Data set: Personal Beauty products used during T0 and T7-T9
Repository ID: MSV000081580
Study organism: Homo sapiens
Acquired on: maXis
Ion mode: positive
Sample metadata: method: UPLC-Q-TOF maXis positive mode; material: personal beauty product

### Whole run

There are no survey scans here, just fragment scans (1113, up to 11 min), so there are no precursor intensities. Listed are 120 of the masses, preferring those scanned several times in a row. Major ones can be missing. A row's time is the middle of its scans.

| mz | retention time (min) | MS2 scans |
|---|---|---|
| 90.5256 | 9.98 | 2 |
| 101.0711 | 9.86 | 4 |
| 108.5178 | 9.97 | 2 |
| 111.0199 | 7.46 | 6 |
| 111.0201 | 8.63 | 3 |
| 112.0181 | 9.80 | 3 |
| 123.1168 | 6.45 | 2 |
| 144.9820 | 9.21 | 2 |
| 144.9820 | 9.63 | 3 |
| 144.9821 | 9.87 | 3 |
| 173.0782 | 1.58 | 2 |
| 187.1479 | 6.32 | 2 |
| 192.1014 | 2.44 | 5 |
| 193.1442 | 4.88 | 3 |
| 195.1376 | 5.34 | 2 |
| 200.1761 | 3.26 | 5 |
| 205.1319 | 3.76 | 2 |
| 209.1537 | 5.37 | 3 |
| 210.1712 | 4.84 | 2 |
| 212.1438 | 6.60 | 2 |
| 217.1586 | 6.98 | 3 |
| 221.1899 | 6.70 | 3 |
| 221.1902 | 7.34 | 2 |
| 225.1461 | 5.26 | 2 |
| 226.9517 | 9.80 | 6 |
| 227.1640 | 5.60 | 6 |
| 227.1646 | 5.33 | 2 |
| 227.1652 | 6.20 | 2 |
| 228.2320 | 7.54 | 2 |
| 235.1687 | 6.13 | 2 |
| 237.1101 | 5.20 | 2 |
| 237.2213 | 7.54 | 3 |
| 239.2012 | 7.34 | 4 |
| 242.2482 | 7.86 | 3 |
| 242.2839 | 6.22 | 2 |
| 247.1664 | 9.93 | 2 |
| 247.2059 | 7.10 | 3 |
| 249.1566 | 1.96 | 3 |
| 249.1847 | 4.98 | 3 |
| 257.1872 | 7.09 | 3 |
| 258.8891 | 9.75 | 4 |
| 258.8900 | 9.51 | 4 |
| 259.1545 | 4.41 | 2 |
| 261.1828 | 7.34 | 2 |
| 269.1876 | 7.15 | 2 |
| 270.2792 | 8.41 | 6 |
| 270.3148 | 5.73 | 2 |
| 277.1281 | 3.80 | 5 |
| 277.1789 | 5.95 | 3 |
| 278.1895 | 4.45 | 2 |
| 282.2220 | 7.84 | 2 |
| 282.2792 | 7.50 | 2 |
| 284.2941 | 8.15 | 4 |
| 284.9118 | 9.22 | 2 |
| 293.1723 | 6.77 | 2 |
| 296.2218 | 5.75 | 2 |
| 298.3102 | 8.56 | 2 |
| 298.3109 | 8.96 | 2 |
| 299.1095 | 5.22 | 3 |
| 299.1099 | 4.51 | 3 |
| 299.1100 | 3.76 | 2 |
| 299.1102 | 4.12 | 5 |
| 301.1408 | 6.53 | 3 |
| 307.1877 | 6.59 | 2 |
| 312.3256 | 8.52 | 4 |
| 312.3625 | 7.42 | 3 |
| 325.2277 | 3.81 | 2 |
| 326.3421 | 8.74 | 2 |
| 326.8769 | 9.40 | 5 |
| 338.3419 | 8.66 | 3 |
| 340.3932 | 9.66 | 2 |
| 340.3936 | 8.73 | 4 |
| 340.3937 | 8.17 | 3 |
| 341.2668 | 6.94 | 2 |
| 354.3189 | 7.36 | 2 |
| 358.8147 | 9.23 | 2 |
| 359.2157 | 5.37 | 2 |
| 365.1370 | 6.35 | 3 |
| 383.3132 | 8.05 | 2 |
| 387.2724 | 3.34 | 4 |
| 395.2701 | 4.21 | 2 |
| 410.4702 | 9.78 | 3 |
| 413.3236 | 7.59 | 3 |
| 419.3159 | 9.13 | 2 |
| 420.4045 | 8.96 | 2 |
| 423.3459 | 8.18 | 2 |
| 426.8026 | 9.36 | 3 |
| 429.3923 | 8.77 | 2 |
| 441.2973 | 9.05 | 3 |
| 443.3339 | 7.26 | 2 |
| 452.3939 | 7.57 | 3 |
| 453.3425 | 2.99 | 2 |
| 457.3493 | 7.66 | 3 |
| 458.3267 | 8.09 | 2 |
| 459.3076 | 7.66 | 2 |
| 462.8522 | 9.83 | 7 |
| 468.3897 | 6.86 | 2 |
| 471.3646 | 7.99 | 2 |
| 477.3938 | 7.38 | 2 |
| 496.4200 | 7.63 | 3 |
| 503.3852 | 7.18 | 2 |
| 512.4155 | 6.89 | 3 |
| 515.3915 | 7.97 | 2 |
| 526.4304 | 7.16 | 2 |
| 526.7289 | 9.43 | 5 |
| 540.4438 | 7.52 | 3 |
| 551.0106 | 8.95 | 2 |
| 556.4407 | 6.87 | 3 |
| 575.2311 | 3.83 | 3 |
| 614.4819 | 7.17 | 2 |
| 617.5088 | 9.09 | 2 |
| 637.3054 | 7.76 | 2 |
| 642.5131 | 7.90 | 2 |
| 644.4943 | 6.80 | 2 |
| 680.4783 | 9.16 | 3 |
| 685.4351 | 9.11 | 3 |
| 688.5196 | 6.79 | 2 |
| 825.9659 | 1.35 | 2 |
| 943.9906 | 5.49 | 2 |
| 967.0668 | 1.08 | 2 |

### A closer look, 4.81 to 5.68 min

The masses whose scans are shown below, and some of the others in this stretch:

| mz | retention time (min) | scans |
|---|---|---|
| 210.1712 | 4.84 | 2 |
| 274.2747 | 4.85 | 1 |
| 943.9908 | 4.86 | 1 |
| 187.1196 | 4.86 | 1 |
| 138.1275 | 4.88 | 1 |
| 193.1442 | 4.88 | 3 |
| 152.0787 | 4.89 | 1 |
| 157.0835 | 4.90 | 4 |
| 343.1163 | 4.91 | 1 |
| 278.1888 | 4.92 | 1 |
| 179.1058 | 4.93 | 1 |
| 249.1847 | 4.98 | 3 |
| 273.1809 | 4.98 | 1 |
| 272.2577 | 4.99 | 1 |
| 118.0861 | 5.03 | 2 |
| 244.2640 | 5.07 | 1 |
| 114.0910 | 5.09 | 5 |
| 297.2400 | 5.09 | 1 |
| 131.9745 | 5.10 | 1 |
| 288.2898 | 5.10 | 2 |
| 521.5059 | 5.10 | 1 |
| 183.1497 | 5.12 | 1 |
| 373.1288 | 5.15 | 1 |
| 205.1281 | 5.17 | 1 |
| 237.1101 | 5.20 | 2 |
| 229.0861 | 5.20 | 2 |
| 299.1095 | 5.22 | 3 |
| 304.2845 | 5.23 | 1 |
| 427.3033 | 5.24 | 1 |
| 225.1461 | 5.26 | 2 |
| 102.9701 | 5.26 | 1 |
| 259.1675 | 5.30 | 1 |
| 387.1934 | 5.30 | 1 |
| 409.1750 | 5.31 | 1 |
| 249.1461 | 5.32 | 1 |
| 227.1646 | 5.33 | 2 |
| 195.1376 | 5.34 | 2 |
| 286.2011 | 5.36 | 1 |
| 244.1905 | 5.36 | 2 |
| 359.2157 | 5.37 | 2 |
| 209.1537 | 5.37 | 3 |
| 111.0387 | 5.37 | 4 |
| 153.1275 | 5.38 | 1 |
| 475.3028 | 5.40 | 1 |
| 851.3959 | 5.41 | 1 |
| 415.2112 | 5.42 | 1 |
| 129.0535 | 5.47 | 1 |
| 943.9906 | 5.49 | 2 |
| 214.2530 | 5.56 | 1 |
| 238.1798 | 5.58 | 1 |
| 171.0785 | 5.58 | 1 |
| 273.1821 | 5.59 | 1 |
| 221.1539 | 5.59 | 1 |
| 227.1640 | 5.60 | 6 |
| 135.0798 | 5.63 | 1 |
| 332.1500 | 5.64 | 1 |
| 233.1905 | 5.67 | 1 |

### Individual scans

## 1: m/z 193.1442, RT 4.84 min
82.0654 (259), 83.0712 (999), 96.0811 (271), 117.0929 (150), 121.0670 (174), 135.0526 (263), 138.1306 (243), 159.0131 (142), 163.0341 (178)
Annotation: Fragments with one fitting formula: 96.0811 C6H10N+, 82.0654 C5H8N+. No formula scored well. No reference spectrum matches.

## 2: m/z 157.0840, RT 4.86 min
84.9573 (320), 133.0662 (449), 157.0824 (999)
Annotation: Ion formula probably C6H14NaO3+. Another ion of the same compound would help confirm this.

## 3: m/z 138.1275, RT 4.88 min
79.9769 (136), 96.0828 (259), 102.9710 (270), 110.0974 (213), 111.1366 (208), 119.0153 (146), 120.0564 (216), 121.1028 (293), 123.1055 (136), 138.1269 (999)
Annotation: Likely formula C9H15N ([M+H]+, ion C9H16N+).

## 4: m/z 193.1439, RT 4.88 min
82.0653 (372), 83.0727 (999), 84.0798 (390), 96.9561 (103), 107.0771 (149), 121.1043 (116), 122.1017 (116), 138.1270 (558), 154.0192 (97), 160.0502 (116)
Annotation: Fragments with one fitting formula: 84.0798 C5H10N+, 82.0653 C5H8N+. Often a marker: 84.0798 (lysine or pipecolate immonium); isomers are possible. No formula scored well. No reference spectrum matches.

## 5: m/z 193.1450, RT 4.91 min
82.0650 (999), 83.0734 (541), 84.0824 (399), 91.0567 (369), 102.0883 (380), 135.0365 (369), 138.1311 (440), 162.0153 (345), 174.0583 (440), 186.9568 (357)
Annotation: Fragments with one fitting formula: 82.0650 C5H8N+. No formula scored well. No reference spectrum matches.

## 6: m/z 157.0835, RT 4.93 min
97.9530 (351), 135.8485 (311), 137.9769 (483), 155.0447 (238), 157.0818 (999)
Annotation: Ion formula probably C6H14NaO3+. Another ion of the same compound would help confirm this.

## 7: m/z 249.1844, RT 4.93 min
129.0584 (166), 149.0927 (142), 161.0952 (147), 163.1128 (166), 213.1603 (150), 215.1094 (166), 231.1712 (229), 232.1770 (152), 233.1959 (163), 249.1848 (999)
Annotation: Ion formula probably C16H25O2+. A better scan would help confirm this.

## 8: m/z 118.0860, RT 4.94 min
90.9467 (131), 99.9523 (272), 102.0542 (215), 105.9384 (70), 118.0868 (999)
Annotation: Ion formula probably C5H12NO2+.

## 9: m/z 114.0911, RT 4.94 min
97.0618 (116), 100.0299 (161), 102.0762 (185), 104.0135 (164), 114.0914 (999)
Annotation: Ion formula probably C6H12NO+.

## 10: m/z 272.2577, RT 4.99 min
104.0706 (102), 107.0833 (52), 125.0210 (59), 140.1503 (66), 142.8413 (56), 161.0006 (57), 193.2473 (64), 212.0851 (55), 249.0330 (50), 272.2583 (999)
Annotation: Ion formula probably C16H34NO2+. A better scan would help confirm this.

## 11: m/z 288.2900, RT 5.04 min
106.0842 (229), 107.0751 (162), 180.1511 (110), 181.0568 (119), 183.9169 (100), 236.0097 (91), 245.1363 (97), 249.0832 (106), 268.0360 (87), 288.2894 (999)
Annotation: Ion formula probably C17H38NO2+.

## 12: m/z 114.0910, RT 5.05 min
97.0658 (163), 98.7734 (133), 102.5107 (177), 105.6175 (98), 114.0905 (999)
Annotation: Composition C6H12NO+; not identified further. A better scan would help confirm this.

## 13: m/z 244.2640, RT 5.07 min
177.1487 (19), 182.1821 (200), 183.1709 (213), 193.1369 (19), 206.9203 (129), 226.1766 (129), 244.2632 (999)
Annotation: Ion formula probably C15H34NO+.

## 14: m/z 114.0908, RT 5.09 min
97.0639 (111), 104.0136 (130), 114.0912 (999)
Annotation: Ion formula probably C6H12NO+. A better scan would help confirm this.

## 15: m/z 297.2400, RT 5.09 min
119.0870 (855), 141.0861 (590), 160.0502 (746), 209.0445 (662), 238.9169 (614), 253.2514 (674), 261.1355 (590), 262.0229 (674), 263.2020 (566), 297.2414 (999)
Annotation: Ion formula probably C18H33O3+. A better scan would help confirm this. Some main peaks are unassigned, so the spectrum may be mixed.

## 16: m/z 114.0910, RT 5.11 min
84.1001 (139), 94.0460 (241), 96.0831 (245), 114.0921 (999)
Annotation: Ion formula probably C6H12NO+.

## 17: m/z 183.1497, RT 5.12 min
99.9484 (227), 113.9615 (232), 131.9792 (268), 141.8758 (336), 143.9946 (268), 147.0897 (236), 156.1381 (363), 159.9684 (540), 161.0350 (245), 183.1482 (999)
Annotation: Neutral losses: HCN to 156.1381. No formula scored well. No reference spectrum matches.

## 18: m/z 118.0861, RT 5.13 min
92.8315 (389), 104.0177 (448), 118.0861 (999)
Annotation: Ion formula probably C5H12NO2+. A better scan would help confirm this.

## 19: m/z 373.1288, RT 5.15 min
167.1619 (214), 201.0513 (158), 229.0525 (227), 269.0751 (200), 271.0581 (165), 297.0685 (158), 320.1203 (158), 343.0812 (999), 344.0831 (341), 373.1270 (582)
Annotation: Likely formula C20H20O7 ([M+H]+, ion C20H21O7+). Some main peaks are unassigned, so the spectrum may be mixed.

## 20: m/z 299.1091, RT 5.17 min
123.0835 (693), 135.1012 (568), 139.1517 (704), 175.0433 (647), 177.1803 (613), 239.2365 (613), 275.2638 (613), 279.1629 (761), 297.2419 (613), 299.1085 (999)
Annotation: Composition C12H20NaO7+; not identified further. Another ion of the same compound would help confirm this. Some main peaks are unassigned, so the spectrum may be mixed.

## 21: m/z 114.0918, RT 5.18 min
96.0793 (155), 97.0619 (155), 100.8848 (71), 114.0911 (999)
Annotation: Likely formula C6H11NO ([M+H]+, ion C6H12NO+).

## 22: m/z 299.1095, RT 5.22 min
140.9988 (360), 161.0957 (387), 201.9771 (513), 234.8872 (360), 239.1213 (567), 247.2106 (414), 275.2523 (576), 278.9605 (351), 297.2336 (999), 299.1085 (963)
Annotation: Ion formula probably C12H20NaO7+. Another ion of the same compound would help confirm this. Some main peaks are unassigned, so the spectrum may be mixed.

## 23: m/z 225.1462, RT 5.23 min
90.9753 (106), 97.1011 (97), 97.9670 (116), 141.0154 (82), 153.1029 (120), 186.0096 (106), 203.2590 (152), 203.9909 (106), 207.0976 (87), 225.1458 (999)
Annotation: Ion formula probably C11H22NaO3+. Another ion of the same compound would help confirm this.

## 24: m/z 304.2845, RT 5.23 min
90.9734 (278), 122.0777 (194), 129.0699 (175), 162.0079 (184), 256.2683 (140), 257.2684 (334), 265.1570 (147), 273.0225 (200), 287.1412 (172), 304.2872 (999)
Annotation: No formula scored well. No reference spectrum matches.

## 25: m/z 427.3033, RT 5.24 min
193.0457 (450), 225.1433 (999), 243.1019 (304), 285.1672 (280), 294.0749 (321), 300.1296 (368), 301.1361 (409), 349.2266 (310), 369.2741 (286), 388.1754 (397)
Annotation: Composition C22H44NaO6+; not identified further. Another ion of the same compound would help confirm this. Some main peaks are unassigned, so the spectrum may be mixed.

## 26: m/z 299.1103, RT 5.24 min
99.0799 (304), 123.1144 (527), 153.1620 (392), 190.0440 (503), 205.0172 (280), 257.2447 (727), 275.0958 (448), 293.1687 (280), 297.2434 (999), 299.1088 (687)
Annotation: Composition C12H20NaO7+; not identified further. Another ion of the same compound would help confirm this. Some main peaks are unassigned, so the spectrum may be mixed.

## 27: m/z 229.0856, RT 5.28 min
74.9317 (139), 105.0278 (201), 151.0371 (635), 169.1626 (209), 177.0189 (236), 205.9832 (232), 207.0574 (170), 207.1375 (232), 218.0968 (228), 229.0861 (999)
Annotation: Ion formula probably C14H13O3+. Some main peaks are unassigned, so the spectrum may be mixed.

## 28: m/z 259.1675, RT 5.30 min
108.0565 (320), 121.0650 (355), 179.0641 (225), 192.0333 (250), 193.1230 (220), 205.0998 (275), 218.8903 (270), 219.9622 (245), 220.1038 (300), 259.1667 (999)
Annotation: Composition C15H24NaO2+; not identified further. Another ion of the same compound would help confirm this.

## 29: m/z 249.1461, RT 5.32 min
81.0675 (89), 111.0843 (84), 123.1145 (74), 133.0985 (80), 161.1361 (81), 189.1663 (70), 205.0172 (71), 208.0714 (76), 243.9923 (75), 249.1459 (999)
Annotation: Composition C13H22NaO3+; not identified further. Another ion of the same compound would help confirm this.

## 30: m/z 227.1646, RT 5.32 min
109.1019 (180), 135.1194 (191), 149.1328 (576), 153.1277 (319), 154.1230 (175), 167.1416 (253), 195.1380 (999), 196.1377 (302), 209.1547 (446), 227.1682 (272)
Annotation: Tentatively Methyl dihydrojasmonate, CCCCCC1C(=O)CCC1CC(=O)OC (C13H22O3, [M+H]+).
Annotated peaks:
- 109.1019 = C8H13+
- 149.1328 = C11H17+ loss of C2H6O3
- 153.1277 = C10H17O+ loss of C3H6O2
- 167.1416 = C11H19O+ loss of C2H4O2
- 195.1380 = C12H19O2+ loss of CH4O
- 209.1547 = C13H21O2+ loss of H2O
Possible structures for C13H22O3 [M+H]+ (probability):
- Methyl dihydrojasmonate, CCCCCC1C(=O)CCC1CC(=O)OC (56%)
- methyl 2-[2-(3-methylbutyl)-3-oxocyclopentyl]acetate, COC(=O)CC1CCC(=O)C1CCC(C)C (6%)
- something else (38%)

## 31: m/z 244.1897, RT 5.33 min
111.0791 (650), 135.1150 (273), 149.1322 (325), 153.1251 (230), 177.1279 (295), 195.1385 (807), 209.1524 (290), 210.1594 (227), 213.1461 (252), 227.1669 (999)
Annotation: Appears at about the same time as scan 30, and together they fit one molecule, C13H22O3, as [M+H]+ there and [M+NH4]+ here. The ion is then C13H26NO3+.

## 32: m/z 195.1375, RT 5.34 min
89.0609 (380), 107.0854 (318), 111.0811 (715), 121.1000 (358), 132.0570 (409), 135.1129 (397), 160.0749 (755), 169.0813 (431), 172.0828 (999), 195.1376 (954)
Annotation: Ion formula probably C12H19O2+. Possibly formed in the source. Some main peaks are unassigned, so the spectrum may be mixed.

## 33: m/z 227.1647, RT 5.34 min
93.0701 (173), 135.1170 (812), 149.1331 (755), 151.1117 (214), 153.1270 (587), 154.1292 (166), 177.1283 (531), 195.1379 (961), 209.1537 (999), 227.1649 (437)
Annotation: Composition C13H23O3+; not identified further.
Annotated peaks:
- 93.0701 = C7H9+
- 135.1170 = C10H15+ loss of C3H8O3
- 149.1331 = C11H17+ loss of C2H6O3
- 151.1117 = C10H15O+ loss of C3H8O2
- 153.1270 = C10H17O+ loss of C3H6O2
- 177.1283 = C12H17O+
- 195.1379 = C12H19O2+ loss of CH4O
- 209.1537 = C13H21O2+ loss of H2O
- 227.1649 = precursor

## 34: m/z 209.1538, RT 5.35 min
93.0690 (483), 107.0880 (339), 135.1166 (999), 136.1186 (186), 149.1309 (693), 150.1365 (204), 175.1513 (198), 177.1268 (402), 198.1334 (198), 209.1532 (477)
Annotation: Elutes with scan 30, and the two masses fit one molecule, C13H22O3, as [M+H]+ there and [M+H-H2O]+ here. So this ion is probably C13H21O2+.
Annotated peaks:
- 93.0690 = C7H9+
- 135.1166 = C10H15+ loss of C3H6O2
- 149.1309 = C11H17+ loss of C2H4O2
- 177.1268 = C12H17O+ loss of CH4O
- 209.1532 = precursor
Possible structures for C13H22O3 [M+H-H2O]+ (probability):
- Methyl dihydrojasmonate, CCCCCC1C(=O)CCC1CC(=O)OC (29%)
- Methyl cucurbate, CCC=CCC1C(O)CCC1CC(=O)OC (3%)
- something else (68%)

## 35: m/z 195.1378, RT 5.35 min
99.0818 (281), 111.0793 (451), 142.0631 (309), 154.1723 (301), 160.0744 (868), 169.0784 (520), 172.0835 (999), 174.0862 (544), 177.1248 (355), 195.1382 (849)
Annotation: Ion formula probably C12H19O2+. Possibly formed in the source. Some main peaks are unassigned, so the spectrum may be mixed.

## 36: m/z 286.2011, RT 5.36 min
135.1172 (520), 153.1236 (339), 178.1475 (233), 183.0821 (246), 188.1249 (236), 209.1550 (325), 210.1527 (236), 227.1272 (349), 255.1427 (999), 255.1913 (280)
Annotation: Ion formula probably C15H28NO4+. Some main peaks are unassigned, so the spectrum may be mixed.

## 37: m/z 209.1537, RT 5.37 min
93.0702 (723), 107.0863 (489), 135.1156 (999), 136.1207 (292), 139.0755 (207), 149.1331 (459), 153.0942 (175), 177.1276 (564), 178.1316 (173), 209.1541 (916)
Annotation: Elutes with scan 30, and together they fit one molecule, C13H22O3, as [M+H]+ there and [M+H-H2O]+ here. That would make the ion C13H21O2+.
Annotated peaks:
- 93.0702 = C7H9+
- 107.0863 = C8H11+
- 135.1156 = C10H15+ loss of C3H6O2
- 139.0755 = C8H11O2+ loss of C5H10
- 149.1331 = C11H17+ loss of C2H4O2
- 177.1276 = C12H17O+ loss of CH4O
- 209.1541 = precursor

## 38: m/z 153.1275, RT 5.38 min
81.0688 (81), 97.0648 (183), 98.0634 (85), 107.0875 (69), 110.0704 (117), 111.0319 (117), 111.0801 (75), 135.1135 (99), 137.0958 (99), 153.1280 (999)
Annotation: Composition C10H17O+; not identified further. Possibly formed in the source.

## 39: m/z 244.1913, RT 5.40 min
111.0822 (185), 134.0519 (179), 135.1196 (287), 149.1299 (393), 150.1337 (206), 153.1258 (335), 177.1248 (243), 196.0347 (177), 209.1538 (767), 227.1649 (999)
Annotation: Elutes with scan 30, and the two masses fit one molecule, C13H22O3, as [M+H]+ there and [M+NH4]+ here. The ion is then C13H26NO3+.

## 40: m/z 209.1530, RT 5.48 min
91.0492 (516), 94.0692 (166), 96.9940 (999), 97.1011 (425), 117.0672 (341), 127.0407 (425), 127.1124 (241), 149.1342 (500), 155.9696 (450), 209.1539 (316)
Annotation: Elutes with scan 30, and the two masses fit one molecule, C13H22O3, as [M+H]+ there and [M+H-H2O]+ here. The ion is then C13H21O2+.

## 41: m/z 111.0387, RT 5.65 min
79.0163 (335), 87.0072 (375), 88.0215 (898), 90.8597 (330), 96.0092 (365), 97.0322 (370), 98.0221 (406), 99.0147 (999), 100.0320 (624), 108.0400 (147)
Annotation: No formula scored well. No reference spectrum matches.

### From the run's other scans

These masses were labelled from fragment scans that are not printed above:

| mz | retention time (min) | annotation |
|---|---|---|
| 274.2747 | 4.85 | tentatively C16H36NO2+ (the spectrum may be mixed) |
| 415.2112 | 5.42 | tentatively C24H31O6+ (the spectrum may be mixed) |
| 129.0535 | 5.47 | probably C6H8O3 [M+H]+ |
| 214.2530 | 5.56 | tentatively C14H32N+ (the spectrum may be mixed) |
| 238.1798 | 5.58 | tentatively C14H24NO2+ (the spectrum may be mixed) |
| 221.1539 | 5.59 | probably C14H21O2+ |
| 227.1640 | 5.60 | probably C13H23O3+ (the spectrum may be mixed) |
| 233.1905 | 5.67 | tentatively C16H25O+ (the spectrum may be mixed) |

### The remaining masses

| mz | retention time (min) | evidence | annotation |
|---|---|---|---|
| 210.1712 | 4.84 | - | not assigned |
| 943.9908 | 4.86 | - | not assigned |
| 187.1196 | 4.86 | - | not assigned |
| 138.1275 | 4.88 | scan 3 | probably C9H15N [M+H]+ |
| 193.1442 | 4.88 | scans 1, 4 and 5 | not assigned |
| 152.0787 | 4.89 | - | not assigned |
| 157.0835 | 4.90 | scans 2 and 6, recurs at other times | tentatively C6H14NaO3+ (perhaps background, or a peak's tail) |
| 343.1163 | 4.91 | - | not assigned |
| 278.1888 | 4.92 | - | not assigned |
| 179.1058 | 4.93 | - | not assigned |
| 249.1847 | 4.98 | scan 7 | tentatively C16H25O2+ |
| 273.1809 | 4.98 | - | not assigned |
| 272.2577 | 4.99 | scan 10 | tentatively C16H34NO2+ |
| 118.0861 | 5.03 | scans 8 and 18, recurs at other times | tentatively C5H12NO2+ (perhaps background, or a peak's tail) |
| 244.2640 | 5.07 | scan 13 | tentatively C15H34NO+ |
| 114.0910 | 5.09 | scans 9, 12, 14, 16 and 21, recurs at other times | probably C6H11NO [M+H]+ (perhaps background, or a peak's tail) |
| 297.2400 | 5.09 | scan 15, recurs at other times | tentatively C18H33O3+ (the spectrum may be mixed) (perhaps background, or a peak's tail) |
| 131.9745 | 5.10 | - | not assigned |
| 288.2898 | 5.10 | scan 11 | tentatively C17H38NO2+ |
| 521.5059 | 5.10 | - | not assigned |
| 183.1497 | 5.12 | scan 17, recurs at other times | not assigned (perhaps background, or a peak's tail) |
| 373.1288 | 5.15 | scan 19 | probably C20H20O7 [M+H]+ (the spectrum may be mixed) |
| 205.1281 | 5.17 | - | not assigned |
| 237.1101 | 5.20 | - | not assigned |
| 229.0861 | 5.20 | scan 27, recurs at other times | tentatively C14H13O3+ (the spectrum may be mixed) (perhaps background, or a peak's tail) |
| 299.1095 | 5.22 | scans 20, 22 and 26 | probably C12H20NaO7+ (the spectrum may be mixed) |
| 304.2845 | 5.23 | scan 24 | not assigned |
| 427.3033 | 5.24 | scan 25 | probably C22H44NaO6+ (the spectrum may be mixed) |
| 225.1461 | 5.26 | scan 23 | tentatively C11H22NaO3+ |
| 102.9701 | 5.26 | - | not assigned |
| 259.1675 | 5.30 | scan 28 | probably C15H24NaO2+ |
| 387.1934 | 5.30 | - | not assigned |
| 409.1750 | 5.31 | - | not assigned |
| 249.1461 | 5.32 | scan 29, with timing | probably [M+Na]+ of the molecule that gives 227.1646 (tentatively Methyl dihydrojasmonate) |
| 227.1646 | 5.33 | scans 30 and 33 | tentatively Methyl dihydrojasmonate, C13H22O3 [M+H]+ |
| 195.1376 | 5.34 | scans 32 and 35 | tentatively C12H19O2+ (the spectrum may be mixed) |
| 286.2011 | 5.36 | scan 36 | tentatively C15H28NO4+ (the spectrum may be mixed) |
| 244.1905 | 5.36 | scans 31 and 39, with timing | probably [M+NH4]+ of the molecule that gives 227.1646 (tentatively Methyl dihydrojasmonate) |
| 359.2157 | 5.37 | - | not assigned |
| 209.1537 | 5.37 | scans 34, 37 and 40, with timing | probably [M+H-H2O]+ of the molecule that gives 227.1646 (tentatively Methyl dihydrojasmonate) |
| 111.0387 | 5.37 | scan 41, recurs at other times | not assigned (perhaps background, or a peak's tail) |
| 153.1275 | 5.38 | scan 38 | probably C10H17O+ |
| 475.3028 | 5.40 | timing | probably [2M+Na]+ of the molecule that gives 227.1646 (tentatively Methyl dihydrojasmonate) |
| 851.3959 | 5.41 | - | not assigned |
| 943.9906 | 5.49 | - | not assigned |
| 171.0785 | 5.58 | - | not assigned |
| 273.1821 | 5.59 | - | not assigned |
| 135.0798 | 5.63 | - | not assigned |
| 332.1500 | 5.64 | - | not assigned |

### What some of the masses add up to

- At 5.33 min, 5 masses probably come from one molecule, tentatively Methyl dihydrojasmonate (C13H22O3): 227.1646 [M+H]+, 249.1461 [M+Na]+, 244.1905 [M+NH4]+, 209.1537 [M+H-H2O]+ and 475.3028 [2M+Na]+.